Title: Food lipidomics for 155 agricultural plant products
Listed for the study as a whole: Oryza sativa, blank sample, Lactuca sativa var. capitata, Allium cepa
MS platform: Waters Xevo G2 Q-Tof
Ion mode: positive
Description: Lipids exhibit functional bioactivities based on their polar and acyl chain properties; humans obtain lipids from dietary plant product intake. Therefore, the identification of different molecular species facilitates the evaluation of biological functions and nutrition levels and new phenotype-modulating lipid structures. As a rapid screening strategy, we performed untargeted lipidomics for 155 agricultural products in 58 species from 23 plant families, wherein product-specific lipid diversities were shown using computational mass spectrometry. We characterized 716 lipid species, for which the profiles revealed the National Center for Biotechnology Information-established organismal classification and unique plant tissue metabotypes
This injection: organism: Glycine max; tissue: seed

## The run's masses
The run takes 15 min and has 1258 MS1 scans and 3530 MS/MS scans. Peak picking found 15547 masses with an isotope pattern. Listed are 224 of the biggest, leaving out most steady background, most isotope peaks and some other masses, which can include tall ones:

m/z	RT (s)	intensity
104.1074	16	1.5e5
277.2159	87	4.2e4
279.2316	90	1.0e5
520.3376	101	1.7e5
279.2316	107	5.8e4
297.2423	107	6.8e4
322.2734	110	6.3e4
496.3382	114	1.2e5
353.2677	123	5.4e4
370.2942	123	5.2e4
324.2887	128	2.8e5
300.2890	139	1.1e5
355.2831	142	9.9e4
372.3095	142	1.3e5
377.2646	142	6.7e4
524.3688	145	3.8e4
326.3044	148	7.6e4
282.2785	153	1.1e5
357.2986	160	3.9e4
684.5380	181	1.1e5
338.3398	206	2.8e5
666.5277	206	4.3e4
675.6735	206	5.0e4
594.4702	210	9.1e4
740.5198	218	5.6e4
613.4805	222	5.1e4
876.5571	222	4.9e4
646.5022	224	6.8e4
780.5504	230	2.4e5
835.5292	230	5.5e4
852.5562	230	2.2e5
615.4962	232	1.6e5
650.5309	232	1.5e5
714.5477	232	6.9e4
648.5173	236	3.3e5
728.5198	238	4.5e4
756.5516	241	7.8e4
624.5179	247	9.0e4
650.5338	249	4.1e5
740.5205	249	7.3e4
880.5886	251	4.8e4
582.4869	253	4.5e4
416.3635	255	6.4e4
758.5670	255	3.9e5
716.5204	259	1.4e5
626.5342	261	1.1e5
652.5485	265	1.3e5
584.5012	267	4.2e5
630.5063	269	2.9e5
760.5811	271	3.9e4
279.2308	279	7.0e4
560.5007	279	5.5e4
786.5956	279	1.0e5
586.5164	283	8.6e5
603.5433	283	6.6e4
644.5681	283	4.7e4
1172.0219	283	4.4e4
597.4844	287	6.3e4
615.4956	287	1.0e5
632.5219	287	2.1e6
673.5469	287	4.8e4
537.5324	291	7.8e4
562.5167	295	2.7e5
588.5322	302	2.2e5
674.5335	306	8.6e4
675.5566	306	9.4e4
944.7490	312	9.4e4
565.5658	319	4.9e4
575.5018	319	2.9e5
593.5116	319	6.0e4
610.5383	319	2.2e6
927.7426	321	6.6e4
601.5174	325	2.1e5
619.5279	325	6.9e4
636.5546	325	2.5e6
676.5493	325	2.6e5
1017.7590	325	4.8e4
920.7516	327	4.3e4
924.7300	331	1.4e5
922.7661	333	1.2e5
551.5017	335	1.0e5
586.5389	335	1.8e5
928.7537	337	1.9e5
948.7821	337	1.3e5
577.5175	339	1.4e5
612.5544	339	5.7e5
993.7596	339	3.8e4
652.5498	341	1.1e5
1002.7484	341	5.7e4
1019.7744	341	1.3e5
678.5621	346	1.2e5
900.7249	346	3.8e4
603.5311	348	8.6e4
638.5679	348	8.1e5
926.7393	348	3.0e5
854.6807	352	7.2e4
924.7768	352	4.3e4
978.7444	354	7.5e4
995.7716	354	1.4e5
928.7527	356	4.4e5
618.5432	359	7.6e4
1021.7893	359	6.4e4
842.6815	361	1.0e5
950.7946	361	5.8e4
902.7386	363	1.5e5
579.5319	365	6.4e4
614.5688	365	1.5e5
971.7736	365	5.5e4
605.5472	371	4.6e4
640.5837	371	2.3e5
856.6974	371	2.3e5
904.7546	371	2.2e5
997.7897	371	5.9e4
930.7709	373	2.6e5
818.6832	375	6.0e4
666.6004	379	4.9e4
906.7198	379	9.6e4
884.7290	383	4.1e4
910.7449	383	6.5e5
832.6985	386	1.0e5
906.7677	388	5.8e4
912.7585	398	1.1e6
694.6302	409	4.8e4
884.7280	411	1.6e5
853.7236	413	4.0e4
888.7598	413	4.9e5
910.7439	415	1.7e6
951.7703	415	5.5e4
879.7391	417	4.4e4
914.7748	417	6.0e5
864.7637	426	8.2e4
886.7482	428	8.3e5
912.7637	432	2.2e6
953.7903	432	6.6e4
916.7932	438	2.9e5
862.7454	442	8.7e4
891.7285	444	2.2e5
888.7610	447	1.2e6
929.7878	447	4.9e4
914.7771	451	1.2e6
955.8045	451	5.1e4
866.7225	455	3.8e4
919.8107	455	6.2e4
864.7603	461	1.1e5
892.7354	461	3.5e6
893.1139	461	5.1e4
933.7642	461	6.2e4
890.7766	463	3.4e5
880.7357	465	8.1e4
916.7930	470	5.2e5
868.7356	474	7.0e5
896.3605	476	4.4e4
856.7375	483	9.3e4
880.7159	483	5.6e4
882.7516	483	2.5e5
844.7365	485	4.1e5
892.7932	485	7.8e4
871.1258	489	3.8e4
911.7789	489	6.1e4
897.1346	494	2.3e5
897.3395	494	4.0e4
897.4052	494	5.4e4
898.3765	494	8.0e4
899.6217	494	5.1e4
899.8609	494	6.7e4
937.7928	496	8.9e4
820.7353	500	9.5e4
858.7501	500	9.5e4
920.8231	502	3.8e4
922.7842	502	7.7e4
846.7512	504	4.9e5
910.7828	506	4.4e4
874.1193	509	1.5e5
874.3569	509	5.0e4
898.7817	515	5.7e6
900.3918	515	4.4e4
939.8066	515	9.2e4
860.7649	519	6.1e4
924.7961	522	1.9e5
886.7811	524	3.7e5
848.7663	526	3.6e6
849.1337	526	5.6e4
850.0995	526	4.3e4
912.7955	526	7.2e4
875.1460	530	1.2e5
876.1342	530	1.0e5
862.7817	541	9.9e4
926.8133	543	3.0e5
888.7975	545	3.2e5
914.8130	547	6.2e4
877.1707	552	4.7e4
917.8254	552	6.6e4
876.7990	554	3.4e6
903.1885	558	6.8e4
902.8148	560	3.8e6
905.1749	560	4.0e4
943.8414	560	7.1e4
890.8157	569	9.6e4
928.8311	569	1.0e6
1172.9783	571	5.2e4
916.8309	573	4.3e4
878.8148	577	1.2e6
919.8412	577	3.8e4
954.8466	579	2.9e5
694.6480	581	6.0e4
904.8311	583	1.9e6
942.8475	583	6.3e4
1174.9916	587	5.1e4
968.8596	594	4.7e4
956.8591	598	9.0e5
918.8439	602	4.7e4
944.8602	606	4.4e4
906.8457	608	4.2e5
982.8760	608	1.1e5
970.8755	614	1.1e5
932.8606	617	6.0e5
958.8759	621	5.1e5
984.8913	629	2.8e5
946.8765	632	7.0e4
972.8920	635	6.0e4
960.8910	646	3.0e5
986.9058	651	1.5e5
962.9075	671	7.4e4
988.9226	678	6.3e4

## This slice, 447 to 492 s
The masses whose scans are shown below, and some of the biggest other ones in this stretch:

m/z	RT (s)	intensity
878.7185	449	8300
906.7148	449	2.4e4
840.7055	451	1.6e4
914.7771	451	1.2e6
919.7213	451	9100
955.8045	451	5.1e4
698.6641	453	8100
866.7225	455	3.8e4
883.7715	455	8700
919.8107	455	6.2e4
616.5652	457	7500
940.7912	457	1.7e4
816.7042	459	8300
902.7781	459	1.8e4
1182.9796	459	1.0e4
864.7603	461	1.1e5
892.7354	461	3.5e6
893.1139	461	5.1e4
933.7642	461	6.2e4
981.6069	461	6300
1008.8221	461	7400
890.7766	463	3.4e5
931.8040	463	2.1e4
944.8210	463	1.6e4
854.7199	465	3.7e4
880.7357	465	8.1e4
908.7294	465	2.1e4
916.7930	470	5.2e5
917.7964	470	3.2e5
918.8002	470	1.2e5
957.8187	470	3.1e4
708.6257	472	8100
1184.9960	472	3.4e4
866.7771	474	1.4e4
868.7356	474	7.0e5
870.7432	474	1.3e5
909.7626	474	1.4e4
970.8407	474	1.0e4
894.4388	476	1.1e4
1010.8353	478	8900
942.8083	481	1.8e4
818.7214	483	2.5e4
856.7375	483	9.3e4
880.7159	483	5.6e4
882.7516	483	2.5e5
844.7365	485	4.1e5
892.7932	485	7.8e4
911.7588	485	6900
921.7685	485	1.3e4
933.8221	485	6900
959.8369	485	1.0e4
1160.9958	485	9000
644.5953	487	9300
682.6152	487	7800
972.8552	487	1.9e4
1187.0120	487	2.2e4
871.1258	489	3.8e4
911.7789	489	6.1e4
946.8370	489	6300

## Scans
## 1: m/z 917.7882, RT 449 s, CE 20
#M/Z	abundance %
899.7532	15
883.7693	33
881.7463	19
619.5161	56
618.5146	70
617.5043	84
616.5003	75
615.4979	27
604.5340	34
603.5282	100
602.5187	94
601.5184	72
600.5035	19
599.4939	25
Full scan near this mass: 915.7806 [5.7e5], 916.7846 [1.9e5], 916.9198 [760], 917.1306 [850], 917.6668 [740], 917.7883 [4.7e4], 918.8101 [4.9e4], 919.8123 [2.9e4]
No confident formula. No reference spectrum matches. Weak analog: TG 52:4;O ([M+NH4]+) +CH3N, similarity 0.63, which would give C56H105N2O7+.

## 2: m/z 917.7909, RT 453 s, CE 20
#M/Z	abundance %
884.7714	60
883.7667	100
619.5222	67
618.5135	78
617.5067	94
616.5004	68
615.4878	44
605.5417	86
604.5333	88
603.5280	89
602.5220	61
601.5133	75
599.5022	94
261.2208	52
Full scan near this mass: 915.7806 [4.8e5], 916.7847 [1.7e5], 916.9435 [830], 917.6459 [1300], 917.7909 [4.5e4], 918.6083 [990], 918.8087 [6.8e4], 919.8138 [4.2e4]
Ion formula C57H106NO7+; adduct and structure open. The selected precursor is its M+1 isotope peak.

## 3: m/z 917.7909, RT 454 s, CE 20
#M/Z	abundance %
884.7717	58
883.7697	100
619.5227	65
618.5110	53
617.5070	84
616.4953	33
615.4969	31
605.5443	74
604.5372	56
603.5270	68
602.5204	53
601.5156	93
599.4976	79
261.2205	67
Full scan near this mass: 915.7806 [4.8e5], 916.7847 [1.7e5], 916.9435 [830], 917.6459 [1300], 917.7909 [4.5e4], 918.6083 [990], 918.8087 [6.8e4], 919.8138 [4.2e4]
Tentative composition C57H106NO7+. The selected precursor is its M+1 isotope peak.

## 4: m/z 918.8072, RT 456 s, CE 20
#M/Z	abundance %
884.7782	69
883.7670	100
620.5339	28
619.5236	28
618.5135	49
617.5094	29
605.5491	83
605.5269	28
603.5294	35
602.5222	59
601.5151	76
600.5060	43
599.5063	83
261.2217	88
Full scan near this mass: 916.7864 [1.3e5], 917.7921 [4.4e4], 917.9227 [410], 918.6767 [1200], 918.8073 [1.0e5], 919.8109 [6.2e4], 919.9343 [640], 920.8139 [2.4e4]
Tentative composition C57H108NO7+. This scan alone may not settle the call.

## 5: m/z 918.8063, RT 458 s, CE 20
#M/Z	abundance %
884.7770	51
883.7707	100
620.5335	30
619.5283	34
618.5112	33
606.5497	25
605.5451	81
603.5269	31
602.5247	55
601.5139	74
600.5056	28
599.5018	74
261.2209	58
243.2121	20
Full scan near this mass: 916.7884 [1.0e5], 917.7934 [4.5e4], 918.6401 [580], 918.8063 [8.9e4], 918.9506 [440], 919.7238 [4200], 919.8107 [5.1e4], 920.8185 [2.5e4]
Tentative composition C57H108NO7+. This scan alone may not settle the call.

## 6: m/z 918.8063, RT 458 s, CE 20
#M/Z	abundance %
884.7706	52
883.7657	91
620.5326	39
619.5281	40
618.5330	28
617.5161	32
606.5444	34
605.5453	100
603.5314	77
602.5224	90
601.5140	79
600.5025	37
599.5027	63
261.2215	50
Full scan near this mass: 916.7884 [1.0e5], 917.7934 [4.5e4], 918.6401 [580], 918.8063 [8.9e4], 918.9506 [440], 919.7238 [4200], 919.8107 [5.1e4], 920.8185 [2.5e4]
Tentative composition C57H106NO7+. The selected precursor is its M+2 isotope peak. Confidence 0.79.

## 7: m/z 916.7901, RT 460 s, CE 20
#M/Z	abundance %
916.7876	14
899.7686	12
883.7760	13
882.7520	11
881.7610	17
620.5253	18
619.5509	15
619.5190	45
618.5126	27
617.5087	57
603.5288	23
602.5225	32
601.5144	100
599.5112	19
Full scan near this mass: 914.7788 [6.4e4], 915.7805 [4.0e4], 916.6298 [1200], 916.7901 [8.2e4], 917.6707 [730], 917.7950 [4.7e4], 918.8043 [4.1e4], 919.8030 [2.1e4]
Ion formula C57H106NO7+; adduct and structure open.

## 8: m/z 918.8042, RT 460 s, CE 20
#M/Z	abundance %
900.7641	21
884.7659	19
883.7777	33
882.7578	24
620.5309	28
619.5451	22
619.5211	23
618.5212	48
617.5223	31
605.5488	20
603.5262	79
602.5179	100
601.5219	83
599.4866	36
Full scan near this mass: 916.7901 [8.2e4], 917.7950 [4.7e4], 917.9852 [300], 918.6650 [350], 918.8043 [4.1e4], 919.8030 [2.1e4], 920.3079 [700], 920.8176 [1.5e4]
Tentative composition C57H106NO7+. The selected precursor is its M+2 isotope peak. Confidence 0.76.

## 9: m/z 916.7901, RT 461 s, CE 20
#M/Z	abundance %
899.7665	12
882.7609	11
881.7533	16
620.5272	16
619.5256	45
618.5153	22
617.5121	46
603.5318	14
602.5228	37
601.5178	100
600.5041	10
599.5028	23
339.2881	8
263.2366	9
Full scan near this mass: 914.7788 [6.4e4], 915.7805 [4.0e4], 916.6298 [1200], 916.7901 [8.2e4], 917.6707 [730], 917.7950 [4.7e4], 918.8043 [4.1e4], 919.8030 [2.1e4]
Tentative composition C57H106NO7+.
Fragment ions: m/z 263.2366 C18H31O+ | m/z 339.2881 C21H39O3+ | m/z 599.5028 C39H67O4+ | m/z 601.5178 C39H69O4+ | m/z 603.5318 C39H71O4+ | m/z 617.5121 C39H69O5+ | m/z 899.7665 C57H103O7+ loss of NH3

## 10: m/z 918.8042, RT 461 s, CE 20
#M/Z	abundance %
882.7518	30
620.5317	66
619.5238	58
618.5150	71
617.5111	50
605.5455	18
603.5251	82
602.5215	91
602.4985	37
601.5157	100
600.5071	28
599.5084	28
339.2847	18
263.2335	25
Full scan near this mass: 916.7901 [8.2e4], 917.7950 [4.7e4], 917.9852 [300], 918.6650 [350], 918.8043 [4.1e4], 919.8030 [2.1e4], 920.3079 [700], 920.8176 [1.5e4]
Tentative composition C57H108NO7+. This scan alone may not settle the call.

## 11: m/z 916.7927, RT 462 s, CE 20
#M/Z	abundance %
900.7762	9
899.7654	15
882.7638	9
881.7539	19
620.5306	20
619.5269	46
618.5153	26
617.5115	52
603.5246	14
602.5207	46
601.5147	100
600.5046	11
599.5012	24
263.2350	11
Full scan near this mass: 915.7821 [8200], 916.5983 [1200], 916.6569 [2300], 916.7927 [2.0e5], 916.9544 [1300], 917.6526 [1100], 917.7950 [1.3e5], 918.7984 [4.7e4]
Ion formula C57H106NO7+; adduct and structure open. This scan alone may not settle the call.

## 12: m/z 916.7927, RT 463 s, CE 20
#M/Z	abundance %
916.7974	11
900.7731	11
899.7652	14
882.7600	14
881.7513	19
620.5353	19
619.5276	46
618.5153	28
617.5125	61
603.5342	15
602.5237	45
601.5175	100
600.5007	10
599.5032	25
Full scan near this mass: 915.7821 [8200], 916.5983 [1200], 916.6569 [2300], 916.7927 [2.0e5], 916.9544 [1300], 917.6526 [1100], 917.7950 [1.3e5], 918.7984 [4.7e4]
Tentative composition C57H106NO7+.
Fragment ions: m/z 599.5032 C39H67O4+ | m/z 600.5007 C38H66NO4+ | m/z 601.5175 C39H69O4+ | m/z 603.5342 C39H71O4+ | m/z 617.5125 C39H69O5+ | m/z 619.5276 C39H71O5+ | m/z 620.5353 C39H72O5+• | m/z 882.7600 C56H100NO6+ | m/z 899.7652 C57H103O7+ loss of NH3 | m/z 900.7731 C57H104O7+• | m/z 916.7974 C57H106NO7+ precursor

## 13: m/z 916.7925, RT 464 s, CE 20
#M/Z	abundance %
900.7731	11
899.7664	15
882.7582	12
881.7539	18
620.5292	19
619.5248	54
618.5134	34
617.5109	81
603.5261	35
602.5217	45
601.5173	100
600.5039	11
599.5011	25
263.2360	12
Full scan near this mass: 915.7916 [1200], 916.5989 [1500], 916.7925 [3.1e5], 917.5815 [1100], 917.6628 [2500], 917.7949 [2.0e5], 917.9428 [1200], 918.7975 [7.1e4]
Tentative composition C57H106NO7+.
Fragment ions: m/z 263.2360 C18H31O+ | m/z 599.5011 C39H67O4+ | m/z 601.5173 C39H69O4+ | m/z 617.5109 C39H69O5+ | m/z 881.7539 C57H101O6+ loss of H2O + NH3 | m/z 882.7582 C56H100NO6+ | m/z 899.7664 C57H103O7+ loss of NH3 | m/z 900.7731 C57H104O7+•

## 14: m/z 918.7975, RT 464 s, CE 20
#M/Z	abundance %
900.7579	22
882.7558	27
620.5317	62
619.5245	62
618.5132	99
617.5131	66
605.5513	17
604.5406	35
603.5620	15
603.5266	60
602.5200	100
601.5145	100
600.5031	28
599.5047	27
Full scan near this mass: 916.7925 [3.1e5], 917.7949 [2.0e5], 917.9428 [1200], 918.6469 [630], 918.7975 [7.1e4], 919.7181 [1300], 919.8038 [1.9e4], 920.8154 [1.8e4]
Ion formula C57H106NO7+; adduct and structure open. The selected precursor is its M+2 isotope peak.

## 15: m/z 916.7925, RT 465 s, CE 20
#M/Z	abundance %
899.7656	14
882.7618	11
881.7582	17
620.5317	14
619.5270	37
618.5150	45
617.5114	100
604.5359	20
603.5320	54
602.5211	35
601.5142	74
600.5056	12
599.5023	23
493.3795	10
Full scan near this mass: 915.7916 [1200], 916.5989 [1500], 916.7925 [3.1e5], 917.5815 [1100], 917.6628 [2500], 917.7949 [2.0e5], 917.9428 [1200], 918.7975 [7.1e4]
Tentative composition C57H106NO7+.
Fragment ions: m/z 599.5023 C39H67O4+ | m/z 603.5320 C39H71O4+ | m/z 617.5114 C39H69O5+ | m/z 619.5270 C39H71O5+ | m/z 881.7582 C57H101O6+ loss of H2O + NH3 | m/z 882.7618 C57H102O6+• | m/z 899.7656 C57H103O7+ loss of NH3

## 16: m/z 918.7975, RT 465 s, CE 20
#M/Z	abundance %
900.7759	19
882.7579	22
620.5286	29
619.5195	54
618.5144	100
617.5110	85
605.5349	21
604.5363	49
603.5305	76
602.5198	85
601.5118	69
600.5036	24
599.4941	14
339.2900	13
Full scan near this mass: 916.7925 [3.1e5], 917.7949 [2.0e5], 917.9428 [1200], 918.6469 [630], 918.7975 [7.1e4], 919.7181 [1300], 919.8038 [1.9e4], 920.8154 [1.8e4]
Ion formula C57H106NO7+; adduct and structure open. The selected precursor is its M+2 isotope peak.

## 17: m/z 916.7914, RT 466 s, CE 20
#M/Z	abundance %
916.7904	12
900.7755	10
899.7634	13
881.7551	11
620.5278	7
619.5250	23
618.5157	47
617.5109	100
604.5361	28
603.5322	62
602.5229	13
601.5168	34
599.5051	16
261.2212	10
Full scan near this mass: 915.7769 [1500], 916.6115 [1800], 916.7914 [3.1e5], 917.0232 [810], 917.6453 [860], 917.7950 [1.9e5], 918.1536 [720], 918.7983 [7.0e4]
Tentative composition C57H106NO7+.
Fragment ions: m/z 261.2212 C18H29O+ | m/z 599.5051 C39H67O4+ | m/z 601.5168 C39H69O4+ | m/z 603.5322 C39H71O4+ | m/z 617.5109 C39H69O5+ | m/z 881.7551 C57H101O6+ loss of H2O + NH3 | m/z 900.7755 C57H104O7+• | m/z 916.7904 C57H106NO7+ precursor

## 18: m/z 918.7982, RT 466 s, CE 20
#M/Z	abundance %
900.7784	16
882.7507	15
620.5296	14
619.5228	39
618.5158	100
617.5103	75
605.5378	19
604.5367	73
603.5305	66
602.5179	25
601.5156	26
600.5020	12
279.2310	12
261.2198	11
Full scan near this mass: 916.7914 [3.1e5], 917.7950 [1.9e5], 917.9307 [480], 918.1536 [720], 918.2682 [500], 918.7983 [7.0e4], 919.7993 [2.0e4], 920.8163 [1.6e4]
Ion formula C57H106NO7+; adduct and structure open. The selected precursor is its M+2 isotope peak.

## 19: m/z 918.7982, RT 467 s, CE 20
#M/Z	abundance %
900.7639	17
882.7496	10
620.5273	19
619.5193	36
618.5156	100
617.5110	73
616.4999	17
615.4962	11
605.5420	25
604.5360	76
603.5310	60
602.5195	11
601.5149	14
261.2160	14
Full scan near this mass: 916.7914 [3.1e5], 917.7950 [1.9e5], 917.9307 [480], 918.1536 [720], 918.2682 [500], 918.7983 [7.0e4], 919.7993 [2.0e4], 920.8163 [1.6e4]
Ion formula C57H106NO7+; adduct and structure open. The selected precursor is its M+2 isotope peak.

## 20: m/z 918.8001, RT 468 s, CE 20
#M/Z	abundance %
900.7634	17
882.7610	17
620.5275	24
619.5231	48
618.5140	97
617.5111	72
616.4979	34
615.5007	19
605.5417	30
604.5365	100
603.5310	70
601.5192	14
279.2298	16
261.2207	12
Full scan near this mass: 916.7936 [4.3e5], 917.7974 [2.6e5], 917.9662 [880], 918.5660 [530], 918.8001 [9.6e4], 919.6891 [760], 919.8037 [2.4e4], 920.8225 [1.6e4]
Ion formula C57H106NO7+; adduct and structure open. The selected precursor is its M+2 isotope peak.

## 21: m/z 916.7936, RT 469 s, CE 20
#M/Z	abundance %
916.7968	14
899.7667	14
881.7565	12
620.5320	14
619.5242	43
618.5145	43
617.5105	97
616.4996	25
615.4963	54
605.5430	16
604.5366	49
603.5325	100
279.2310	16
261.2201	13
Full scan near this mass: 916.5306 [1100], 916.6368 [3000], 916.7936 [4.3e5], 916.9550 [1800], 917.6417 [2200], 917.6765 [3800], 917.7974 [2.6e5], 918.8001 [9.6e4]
Tentative composition C57H106NO7+.
Fragment ions: m/z 261.2201 C18H29O+ | m/z 279.2310 C18H31O2+ | m/z 603.5325 C39H71O4+ | m/z 615.4963 C39H67O5+ | m/z 617.5105 C39H69O5+ | m/z 881.7565 C57H101O6+ loss of H2O + NH3 | m/z 899.7667 C57H103O7+ loss of NH3 | m/z 916.7968 C57H106NO7+ precursor

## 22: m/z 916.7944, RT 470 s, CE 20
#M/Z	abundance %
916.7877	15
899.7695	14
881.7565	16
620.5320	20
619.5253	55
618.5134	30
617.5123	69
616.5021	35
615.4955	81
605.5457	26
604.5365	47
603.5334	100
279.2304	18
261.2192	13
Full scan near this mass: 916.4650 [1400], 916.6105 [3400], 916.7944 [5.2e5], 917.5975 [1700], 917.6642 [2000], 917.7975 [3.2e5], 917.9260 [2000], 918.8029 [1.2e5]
Tentative composition C57H106NO7+.
Fragment ions: m/z 279.2304 C18H31O2+ | m/z 603.5334 C39H71O4+ | m/z 615.4955 C39H67O5+ | m/z 617.5123 C39H69O5+ | m/z 881.7565 C57H101O6+ loss of H2O + NH3 | m/z 899.7695 C57H103O7+ loss of NH3 | m/z 916.7877 C57H106NO7+ precursor

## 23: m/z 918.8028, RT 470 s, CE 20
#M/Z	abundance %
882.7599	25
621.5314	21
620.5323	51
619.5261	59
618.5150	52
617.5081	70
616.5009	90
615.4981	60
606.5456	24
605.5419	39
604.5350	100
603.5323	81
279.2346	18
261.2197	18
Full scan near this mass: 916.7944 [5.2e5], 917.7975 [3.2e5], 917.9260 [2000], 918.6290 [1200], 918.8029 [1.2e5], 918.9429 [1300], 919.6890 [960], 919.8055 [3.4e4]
Ion formula C57H106NO7+; adduct and structure open. The selected precursor is its M+2 isotope peak.

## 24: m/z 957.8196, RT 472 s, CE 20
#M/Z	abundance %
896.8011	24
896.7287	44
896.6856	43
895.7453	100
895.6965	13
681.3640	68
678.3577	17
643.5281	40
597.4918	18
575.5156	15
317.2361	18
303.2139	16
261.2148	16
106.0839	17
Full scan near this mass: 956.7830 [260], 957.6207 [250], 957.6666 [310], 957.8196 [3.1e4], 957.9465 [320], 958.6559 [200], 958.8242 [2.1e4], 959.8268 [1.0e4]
Tentative composition C59H109N2O7+. Another ion of the same compound would help confirm this.

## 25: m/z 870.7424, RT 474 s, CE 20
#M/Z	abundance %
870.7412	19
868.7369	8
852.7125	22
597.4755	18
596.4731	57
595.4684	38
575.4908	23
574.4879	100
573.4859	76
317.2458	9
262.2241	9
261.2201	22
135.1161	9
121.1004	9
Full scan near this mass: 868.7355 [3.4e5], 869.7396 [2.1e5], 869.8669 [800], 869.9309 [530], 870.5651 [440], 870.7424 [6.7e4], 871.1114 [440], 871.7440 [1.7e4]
Ion formula C55H98NO6+; adduct and structure open. The selected precursor is its M+2 isotope peak.

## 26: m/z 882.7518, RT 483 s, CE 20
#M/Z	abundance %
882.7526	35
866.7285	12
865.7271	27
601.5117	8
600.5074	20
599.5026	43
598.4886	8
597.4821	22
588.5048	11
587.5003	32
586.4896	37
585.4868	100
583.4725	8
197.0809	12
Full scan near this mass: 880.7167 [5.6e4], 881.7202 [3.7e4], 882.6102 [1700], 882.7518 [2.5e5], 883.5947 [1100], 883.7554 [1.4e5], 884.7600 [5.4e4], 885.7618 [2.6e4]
Lipid: TG 53:6 (C56H96O6, [M+NH4]+).
Fragment ions: m/z 197.0809 C10H13O4+ | m/z 583.4725 C38H63O4+ | m/z 585.4868 C38H65O4+ | m/z 587.5003 C38H67O4+ | m/z 599.5026 C39H67O4+ | m/z 865.7271 C56H97O6+ loss of NH3 | m/z 882.7526 C56H100NO6+ precursor

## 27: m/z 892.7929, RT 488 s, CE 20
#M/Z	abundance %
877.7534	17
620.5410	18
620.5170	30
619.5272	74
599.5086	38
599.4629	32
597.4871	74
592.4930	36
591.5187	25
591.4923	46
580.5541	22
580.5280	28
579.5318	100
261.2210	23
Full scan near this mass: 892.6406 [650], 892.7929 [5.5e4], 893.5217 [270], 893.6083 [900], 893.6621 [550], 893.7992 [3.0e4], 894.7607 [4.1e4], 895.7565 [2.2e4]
Tentative composition C55H106NO7+. Confidence 0.58.
Fragment ions: m/z 261.2210 C18H29O+ | m/z 579.5318 C37H71O4+ | m/z 580.5280 C36H70NO4+ | m/z 591.5187 C34H71O7+ | m/z 592.4930 C36H66NO5+ | m/z 619.5272 C39H71O5+ | m/z 620.5410 C39H72O5+•

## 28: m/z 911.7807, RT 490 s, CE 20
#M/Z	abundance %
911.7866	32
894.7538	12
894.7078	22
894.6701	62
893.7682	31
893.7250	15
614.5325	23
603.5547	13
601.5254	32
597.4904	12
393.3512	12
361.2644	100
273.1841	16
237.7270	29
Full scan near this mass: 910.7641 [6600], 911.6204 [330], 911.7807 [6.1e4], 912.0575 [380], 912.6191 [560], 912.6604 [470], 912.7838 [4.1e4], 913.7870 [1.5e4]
Ion formula C57H103N2O6+; adduct and structure open. Another ion of the same compound would help confirm this. Confidence 0.97.
Fragment ions: m/z 273.1841 C18H25O2+ | m/z 361.2644 C25H33N2+ | m/z 393.3512 C29H45+ | m/z 597.4904 C39H65O4+ | m/z 603.5547 C36H75O6+ | m/z 614.5325 C36H72NO6+ | m/z 893.7682 C57H101N2O5+ loss of H2O | m/z 894.7538 C57H100NO6+ loss of NH3 | m/z 911.7866 C57H103N2O6+ precursor

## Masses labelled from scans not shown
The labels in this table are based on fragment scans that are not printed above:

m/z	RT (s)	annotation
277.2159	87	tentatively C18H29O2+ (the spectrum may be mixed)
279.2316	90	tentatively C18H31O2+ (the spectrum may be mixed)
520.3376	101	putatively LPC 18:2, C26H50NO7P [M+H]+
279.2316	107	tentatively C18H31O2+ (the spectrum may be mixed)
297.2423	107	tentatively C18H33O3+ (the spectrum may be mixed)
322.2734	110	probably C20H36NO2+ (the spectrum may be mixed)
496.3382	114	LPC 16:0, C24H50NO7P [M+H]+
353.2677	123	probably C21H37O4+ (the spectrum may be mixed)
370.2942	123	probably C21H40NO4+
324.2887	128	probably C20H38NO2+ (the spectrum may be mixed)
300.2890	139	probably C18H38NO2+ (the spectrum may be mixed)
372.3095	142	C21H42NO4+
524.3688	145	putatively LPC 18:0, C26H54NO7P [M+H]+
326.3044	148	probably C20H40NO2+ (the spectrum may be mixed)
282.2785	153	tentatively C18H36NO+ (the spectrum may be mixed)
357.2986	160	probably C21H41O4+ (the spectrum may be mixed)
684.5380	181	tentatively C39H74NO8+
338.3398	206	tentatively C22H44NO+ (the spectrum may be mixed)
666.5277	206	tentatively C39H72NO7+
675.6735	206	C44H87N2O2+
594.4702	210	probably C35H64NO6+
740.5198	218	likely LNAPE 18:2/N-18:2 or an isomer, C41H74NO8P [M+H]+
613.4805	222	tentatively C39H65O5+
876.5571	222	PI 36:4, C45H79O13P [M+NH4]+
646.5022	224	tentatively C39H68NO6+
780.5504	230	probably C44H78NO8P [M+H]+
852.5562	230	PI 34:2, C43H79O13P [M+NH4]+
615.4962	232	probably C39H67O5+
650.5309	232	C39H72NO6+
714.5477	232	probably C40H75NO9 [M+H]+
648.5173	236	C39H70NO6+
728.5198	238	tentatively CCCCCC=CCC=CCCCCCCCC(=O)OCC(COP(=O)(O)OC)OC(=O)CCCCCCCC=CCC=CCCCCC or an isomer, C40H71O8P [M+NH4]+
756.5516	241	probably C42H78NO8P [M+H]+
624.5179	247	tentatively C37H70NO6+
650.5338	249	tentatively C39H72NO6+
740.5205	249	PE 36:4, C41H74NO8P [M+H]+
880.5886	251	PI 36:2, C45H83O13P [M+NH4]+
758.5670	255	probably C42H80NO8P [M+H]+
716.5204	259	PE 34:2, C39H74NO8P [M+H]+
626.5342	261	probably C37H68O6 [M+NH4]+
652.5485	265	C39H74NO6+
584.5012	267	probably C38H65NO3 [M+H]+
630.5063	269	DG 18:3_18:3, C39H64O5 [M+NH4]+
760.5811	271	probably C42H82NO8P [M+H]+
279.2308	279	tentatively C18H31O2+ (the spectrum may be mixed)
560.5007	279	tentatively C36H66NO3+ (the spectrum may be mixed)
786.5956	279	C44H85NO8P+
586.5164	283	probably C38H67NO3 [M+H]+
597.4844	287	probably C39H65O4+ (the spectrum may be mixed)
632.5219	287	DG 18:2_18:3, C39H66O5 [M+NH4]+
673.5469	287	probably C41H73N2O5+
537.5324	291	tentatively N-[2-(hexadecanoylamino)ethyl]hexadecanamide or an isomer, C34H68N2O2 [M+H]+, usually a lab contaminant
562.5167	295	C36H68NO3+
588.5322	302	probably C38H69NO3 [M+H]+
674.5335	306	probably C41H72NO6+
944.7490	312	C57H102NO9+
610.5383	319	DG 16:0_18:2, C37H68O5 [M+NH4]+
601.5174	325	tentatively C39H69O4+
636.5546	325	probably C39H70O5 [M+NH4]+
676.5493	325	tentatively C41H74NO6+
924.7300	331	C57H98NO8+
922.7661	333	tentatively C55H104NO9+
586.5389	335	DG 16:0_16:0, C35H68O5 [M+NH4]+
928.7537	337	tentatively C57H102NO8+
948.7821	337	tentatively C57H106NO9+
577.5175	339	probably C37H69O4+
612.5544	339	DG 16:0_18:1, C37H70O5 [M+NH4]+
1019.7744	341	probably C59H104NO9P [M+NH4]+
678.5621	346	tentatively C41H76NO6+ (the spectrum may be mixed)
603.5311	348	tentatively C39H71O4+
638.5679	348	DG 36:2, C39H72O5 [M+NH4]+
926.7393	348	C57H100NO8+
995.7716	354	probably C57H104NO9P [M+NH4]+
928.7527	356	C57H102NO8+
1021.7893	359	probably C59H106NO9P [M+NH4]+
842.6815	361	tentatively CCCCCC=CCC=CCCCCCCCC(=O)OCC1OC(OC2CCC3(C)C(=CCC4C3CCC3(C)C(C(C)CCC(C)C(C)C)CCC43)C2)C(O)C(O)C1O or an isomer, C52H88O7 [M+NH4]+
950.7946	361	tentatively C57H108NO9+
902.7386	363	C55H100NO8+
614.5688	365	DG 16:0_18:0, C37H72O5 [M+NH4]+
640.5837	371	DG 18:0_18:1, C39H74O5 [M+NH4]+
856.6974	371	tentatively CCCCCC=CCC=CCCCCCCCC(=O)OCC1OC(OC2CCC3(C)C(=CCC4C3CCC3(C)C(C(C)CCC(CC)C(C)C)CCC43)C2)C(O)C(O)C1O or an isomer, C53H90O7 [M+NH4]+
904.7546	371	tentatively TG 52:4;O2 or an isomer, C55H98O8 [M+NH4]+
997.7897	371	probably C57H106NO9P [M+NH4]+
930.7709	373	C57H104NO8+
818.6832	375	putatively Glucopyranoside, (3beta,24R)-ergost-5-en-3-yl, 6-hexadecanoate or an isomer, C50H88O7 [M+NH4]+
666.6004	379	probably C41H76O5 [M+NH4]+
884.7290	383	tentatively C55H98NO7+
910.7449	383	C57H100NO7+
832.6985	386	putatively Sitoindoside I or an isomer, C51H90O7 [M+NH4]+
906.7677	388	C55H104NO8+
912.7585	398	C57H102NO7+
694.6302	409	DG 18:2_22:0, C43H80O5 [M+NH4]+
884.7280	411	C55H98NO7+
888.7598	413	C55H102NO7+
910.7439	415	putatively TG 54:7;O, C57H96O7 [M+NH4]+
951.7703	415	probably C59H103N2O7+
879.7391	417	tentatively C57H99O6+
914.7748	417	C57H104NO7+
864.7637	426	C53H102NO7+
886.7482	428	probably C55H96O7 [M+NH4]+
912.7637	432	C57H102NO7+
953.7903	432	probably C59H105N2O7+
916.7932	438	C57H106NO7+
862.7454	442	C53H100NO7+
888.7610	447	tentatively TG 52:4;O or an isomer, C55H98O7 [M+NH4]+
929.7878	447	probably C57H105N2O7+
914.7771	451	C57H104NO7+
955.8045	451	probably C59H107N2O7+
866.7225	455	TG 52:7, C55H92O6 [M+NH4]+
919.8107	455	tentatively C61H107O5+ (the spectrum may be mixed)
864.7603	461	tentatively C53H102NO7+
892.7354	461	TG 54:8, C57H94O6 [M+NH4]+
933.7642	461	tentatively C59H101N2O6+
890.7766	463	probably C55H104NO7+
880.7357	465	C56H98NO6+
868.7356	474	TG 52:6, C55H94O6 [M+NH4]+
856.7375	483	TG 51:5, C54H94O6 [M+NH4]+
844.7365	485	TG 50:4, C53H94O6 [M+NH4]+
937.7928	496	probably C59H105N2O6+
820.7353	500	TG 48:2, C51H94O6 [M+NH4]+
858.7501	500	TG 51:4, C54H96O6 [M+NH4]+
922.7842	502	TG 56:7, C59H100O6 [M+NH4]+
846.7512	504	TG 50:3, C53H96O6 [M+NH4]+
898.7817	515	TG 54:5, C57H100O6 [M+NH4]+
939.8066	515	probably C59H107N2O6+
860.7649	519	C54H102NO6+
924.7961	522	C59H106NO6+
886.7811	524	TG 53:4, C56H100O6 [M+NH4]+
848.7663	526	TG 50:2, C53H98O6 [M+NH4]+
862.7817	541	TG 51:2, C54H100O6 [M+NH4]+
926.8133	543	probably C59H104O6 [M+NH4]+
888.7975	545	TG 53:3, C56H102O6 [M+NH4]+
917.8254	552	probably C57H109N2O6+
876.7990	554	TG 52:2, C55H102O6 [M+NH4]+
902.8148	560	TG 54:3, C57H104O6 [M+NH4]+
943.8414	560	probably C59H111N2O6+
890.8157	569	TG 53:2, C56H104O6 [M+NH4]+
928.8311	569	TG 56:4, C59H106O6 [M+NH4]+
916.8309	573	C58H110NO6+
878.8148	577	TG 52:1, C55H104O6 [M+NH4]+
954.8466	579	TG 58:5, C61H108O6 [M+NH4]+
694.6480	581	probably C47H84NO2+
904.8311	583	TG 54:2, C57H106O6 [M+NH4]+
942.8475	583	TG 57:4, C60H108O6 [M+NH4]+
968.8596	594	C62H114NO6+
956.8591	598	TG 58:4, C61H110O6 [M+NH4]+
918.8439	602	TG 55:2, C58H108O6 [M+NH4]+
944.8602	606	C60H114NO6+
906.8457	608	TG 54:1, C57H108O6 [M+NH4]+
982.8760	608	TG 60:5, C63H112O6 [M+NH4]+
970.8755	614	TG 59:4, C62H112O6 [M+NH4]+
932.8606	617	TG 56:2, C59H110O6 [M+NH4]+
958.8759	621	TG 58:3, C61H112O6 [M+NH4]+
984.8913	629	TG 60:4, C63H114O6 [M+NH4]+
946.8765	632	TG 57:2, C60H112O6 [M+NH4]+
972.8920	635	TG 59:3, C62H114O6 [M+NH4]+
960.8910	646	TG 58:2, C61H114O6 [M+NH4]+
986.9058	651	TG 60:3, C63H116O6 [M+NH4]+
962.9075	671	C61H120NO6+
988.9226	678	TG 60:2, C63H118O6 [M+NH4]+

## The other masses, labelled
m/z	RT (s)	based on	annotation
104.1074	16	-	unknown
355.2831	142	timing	probably [M+H]+ of the molecule that gives 372.3095 (C21H38O4)
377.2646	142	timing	probably [M+Na]+ of the molecule that gives 372.3095 (C21H38O4)
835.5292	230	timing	probably [M+H]+ of the molecule that gives 852.5562 (PI 34:2)
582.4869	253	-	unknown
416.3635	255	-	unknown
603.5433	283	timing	probably [M+NH4]+ of the molecule that gives 586.5164 (C38H67NO3)
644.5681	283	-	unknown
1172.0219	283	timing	probably [2M+H]+ of the molecule that gives 586.5164 (C38H67NO3)
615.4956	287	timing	probably [M+H]+ of the molecule that gives 632.5219 (DG 18:2_18:3)
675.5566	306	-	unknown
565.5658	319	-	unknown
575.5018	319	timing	probably [M+H-H2O]+ of the molecule that gives 610.5383 (DG 16:0_18:2)
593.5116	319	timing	probably [M+H]+ of the molecule that gives 610.5383 (DG 16:0_18:2)
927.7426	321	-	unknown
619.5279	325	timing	probably [M+H]+ of the molecule that gives 636.5546 (C39H70O5)
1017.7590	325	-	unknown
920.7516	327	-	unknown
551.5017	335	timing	probably [M+H-H2O]+ of the molecule that gives 586.5389 (DG 16:0_16:0)
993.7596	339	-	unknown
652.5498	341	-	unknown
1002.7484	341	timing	probably [M+H]+ of the molecule that gives 1019.7744 (C59H104NO9P)
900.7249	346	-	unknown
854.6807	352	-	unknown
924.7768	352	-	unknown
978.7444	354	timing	probably [M+H]+ of the molecule that gives 995.7716 (C57H104NO9P)
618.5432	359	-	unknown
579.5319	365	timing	probably [M+H-H2O]+ of the molecule that gives 614.5688 (DG 16:0_18:0)
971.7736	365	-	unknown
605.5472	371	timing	probably [M+H-H2O]+ of the molecule that gives 640.5837 (DG 18:0_18:1)
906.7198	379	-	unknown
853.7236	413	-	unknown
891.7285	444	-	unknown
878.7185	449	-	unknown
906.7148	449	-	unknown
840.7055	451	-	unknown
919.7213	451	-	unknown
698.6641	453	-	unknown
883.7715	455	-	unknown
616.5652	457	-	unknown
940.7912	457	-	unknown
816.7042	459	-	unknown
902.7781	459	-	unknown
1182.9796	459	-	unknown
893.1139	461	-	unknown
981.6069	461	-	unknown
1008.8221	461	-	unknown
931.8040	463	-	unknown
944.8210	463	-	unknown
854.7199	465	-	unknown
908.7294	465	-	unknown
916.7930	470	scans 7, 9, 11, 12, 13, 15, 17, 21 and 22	probably C57H106NO7+
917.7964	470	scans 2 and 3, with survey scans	probably an isotope peak of 916.7930
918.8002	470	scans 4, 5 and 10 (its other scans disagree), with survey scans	probably an isotope peak of 916.7930, and not the ion that its scan alone suggests
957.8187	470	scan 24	tentatively C59H109N2O7+
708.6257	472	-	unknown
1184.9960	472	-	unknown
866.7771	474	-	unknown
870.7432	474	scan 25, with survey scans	probably an isotope peak of 868.7356
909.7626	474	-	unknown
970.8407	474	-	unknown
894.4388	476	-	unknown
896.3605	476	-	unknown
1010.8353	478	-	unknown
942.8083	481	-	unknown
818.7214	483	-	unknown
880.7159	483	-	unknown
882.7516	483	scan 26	TG 53:6, C56H96O6 [M+NH4]+
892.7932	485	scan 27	tentatively C55H106NO7+
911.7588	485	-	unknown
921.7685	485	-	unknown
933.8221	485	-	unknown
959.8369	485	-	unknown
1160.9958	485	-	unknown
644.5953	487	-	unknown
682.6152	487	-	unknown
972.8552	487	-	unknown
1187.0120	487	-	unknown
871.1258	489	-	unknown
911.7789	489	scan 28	probably C57H103N2O6+
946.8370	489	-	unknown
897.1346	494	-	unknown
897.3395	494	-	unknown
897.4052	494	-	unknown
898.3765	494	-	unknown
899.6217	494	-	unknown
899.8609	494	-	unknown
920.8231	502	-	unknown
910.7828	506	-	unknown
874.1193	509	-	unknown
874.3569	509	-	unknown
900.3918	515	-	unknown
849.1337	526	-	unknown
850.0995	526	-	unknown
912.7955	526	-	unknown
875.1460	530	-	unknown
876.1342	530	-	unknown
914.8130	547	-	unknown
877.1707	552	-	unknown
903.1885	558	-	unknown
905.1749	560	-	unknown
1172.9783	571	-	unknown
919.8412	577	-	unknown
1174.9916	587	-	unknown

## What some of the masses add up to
- At 142 s, 3 masses probably come from one molecule, C21H38O4: 372.3095 [M+NH4]+, 355.2831 [M+H]+ and 377.2646 [M+Na]+.
- At 230 s, 2 masses probably come from one molecule, PI 34:2 (C43H79O13P): 852.5562 [M+NH4]+ and 835.5292 [M+H]+.
- At 283 s, 3 masses probably come from one molecule, C38H67NO3: 586.5164 [M+H]+, 603.5433 [M+NH4]+ and 1172.0219 [2M+H]+.
- At 287 s, 2 masses probably come from one molecule, DG 18:2_18:3 (C39H66O5): 632.5219 [M+NH4]+ and 615.4956 [M+H]+.
- At 319 s, 3 masses probably come from one molecule, DG 16:0_18:2 (C37H68O5): 610.5383 [M+NH4]+, 593.5116 [M+H]+ and 575.5018 [M+H-H2O]+.
- At 325 s, 2 masses probably come from one molecule, C39H70O5: 636.5546 [M+NH4]+ and 619.5279 [M+H]+.
- At 335 s, 2 masses probably come from one molecule, DG 16:0_16:0 (C35H68O5): 586.5389 [M+NH4]+ and 551.5017 [M+H-H2O]+.
- At 341 s, 2 masses probably come from one molecule, C59H104NO9P: 1019.7744 [M+NH4]+ and 1002.7484 [M+H]+.
- At 354 s, 2 masses probably come from one molecule, C57H104NO9P: 995.7716 [M+NH4]+ and 978.7444 [M+H]+.
- At 365 s, 2 masses probably come from one molecule, DG 16:0_18:0 (C37H72O5): 614.5688 [M+NH4]+ and 579.5319 [M+H-H2O]+.
- At 371 s, 2 masses probably come from one molecule, DG 18:0_18:1 (C39H74O5): 640.5837 [M+NH4]+ and 605.5472 [M+H-H2O]+.